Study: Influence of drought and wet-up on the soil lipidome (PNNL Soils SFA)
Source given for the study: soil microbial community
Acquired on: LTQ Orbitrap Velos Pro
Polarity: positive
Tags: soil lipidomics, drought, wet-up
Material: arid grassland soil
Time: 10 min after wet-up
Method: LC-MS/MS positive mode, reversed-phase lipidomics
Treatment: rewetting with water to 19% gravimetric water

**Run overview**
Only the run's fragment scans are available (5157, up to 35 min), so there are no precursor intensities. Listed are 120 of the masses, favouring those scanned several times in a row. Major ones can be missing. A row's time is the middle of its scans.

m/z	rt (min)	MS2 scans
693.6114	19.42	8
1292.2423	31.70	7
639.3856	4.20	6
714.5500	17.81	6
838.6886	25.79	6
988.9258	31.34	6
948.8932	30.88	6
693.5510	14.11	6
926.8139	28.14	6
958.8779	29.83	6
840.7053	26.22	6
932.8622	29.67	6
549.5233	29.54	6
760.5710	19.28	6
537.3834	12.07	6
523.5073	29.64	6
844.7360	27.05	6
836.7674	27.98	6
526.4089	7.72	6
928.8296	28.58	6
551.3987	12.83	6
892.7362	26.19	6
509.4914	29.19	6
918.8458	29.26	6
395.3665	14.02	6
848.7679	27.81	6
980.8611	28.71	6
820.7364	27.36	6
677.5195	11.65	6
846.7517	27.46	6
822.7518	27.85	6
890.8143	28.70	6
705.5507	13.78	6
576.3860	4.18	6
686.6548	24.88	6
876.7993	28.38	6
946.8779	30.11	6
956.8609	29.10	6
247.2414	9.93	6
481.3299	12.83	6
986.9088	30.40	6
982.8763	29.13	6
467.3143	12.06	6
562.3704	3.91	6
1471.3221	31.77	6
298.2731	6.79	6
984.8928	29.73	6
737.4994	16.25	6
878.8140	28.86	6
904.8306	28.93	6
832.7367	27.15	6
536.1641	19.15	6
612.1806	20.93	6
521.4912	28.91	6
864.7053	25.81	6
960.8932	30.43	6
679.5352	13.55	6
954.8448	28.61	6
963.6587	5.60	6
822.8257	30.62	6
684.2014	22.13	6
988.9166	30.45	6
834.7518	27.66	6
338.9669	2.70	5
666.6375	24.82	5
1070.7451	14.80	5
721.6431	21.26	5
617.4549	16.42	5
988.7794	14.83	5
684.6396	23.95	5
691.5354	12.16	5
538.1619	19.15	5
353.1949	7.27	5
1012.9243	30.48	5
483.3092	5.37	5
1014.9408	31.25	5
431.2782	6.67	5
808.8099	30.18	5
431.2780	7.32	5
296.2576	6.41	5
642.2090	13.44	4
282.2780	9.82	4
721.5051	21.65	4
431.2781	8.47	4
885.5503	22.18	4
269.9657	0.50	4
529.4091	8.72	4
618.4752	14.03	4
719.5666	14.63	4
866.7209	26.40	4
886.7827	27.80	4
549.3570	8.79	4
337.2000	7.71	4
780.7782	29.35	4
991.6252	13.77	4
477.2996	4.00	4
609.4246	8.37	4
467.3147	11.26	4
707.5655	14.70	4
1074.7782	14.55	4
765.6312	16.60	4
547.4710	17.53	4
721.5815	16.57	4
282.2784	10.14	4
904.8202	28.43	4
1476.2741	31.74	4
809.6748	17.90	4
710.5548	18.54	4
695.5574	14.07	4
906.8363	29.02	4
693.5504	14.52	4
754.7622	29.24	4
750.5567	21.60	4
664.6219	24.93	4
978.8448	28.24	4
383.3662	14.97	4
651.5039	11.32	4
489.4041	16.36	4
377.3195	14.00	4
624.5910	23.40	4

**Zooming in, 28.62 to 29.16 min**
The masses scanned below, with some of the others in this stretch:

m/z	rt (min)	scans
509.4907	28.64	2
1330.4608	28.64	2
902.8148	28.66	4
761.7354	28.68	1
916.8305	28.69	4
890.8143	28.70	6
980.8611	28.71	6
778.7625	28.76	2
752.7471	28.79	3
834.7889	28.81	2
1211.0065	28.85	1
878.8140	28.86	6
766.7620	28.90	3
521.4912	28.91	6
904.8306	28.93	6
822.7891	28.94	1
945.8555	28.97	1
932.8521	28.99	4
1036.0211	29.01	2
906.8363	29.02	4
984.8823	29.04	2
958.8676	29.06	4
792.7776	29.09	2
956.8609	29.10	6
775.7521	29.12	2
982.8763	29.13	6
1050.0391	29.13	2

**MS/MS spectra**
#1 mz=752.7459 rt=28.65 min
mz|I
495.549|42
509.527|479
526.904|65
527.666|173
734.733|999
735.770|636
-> Ion formula probably C48H98NO4+.

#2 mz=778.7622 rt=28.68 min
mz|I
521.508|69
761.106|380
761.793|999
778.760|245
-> Ion formula probably C50H100NO4+. A better scan would help confirm this. Some main peaks are unassigned, so the spectrum may be mixed.

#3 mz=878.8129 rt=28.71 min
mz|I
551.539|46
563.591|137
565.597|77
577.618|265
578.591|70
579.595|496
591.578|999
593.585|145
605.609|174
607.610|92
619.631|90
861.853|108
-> Ion formula probably C55H108NO6+. A better scan would help confirm this.

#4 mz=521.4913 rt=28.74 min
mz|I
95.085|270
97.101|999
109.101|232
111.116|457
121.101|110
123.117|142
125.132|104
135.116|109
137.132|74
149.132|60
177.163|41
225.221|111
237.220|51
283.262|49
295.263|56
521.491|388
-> Candidate ion formulas, none certain: C34H65O3+ 0.87. If C34H65O3+: assigned product ions: 295.263 C19H35O2+, 283.262 C18H35O2+, 237.220 C16H29O+, 225.221 C15H29O+, 177.163 C13H21+, 149.132 C11H17+, 137.132 C10H17+, 135.116 C10H15+, 125.132 C9H17+, 123.117 C9H15+, 121.101 C9H13+, 111.116 C8H15+, 109.101 C8H13+, 97.101 C7H13+, 95.085 C7H11+. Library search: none.

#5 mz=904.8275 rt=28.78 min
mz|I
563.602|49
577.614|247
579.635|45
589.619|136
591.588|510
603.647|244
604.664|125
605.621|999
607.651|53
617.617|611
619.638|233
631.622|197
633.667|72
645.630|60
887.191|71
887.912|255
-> Ion formula probably C57H110NO6+. A better scan would help confirm this.

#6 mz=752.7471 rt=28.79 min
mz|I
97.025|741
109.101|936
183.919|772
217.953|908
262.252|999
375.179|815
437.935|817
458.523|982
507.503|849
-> Ion formula probably C48H98NO4+.

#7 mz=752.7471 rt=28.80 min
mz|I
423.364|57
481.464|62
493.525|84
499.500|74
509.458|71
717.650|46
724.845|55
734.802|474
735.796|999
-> Ion formula probably C48H98NO4+. A better scan would help confirm this.

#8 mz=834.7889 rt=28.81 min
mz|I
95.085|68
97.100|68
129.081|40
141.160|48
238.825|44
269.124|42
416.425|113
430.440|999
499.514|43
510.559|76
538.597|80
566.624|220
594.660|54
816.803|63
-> The ion is C53H104NO5+. A better scan would help confirm this. Confidence 0.94.
Annotated peaks: 95.085: C7H11+; 97.100: C7H13+; 416.425: C29H54N+; 430.440: C30H56N+; 510.559: C34H72NO+; 566.624: C38H80NO+

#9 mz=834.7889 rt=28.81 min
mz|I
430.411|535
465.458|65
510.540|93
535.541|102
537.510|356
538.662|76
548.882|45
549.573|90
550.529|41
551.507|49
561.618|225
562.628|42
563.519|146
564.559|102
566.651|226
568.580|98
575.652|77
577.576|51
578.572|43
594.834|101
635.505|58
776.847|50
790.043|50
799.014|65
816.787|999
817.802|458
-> Ion C53H104NO5+, likely [M+H]+ of C53H103NO5; structure open.

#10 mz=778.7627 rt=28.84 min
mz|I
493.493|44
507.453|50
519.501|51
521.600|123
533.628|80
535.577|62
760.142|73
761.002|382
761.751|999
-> Ion formula probably C50H100NO4+. Some main peaks are unassigned, so the spectrum may be mixed.

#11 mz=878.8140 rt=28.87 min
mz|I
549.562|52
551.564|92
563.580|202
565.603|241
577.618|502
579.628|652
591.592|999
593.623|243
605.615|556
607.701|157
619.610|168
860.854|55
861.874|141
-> Ion formula probably C55H108NO6+.

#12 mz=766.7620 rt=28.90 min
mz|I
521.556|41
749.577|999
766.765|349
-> Ion formula probably C49H100NO4+. A better scan would help confirm this. Some main peaks are unassigned, so the spectrum may be mixed.

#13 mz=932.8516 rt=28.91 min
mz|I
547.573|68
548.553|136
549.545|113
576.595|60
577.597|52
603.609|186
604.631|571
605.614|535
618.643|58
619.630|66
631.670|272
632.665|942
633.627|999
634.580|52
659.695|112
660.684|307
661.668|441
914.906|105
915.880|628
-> Ion formula probably C59H112NO6+. What was isolated is the M+2 isotope of that ion.

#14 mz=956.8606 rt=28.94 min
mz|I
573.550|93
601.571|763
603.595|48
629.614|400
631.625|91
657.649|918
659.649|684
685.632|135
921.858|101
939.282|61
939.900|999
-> Ion formula probably C61H114NO6+.

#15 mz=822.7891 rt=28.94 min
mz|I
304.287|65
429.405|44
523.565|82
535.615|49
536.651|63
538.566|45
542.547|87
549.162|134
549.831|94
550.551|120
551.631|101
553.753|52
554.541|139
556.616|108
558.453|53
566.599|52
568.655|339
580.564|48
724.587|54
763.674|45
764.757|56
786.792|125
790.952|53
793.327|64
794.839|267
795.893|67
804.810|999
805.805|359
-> Ion formula probably C52H104NO5+.

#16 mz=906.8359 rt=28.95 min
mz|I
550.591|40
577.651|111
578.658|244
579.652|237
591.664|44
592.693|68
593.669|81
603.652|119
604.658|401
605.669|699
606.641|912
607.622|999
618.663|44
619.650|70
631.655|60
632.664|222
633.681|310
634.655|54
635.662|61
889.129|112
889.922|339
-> Ion formula probably C57H110NO6+. What was isolated is the M+2 isotope of that ion.

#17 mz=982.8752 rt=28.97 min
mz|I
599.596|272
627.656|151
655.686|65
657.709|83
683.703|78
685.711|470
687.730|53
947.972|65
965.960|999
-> Ion formula probably C63H116NO6+. A better scan would help confirm this. Some main peaks are unassigned, so the spectrum may be mixed.

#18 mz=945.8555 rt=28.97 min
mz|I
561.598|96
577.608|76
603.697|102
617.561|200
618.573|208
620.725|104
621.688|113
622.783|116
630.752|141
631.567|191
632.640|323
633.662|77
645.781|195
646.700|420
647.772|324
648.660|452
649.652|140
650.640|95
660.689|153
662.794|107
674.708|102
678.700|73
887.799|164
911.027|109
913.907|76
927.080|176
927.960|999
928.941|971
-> The ion is C59H113N2O6+. Another ion of the same compound would help confirm this.

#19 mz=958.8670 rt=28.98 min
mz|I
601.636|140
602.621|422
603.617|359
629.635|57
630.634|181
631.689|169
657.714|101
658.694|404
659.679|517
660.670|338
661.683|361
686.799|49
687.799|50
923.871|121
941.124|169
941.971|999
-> The ion is C61H114NO6+. What was isolated is the M+2 isotope of that ion.

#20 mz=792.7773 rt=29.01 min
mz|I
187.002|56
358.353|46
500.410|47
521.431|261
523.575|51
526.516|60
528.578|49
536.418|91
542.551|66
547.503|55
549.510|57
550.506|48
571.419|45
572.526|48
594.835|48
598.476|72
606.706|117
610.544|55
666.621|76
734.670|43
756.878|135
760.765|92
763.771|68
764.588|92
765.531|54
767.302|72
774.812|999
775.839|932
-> Ion formula probably C51H102NO4+. A better scan would help confirm this.

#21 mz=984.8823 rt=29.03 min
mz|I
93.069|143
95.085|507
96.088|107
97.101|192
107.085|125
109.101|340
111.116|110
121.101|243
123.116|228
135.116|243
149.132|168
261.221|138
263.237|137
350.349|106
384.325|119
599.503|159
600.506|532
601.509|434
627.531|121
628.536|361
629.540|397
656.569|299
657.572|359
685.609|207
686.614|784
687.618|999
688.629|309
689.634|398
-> Ion formula probably C63H116NO6+. What was isolated is the M+2 isotope of that ion.

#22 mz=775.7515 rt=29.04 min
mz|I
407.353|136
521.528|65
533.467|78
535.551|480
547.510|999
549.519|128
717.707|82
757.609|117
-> Ion formula probably C51H99O4+. Another ion of the same compound would help confirm this. Confidence 0.60.
Annotated peaks: 521.528: C35H69O2+; 547.510: C36H67O3+; 717.707: C48H93O3+

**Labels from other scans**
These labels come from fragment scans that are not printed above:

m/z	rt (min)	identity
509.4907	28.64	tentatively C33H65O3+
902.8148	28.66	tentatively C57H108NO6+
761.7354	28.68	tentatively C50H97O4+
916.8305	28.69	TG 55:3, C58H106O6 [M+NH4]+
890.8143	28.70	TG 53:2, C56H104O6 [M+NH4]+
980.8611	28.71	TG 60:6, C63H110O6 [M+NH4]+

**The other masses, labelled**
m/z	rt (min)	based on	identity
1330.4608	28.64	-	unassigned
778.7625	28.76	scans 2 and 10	tentatively C50H100NO4+ (the spectrum may be mixed)
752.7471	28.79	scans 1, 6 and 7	tentatively C48H98NO4+
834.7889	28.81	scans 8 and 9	probably C53H103NO5 [M+H]+
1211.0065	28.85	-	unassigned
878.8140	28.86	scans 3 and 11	tentatively C55H108NO6+
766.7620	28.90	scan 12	tentatively C49H100NO4+ (the spectrum may be mixed)
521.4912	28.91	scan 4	unassigned
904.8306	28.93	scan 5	tentatively C57H110NO6+
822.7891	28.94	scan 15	tentatively C52H104NO5+
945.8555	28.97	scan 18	probably C59H113N2O6+
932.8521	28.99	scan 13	perhaps an isotope peak of C59H112NO6+
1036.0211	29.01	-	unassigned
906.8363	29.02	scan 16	perhaps an isotope peak of C57H110NO6+
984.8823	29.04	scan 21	perhaps an isotope peak of C63H116NO6+
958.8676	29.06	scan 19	perhaps an isotope peak of C61H114NO6+
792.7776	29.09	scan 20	tentatively C51H102NO4+
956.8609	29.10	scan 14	tentatively C61H114NO6+
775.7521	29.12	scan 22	tentatively C51H99O4+
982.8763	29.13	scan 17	tentatively C63H116NO6+ (the spectrum may be mixed)
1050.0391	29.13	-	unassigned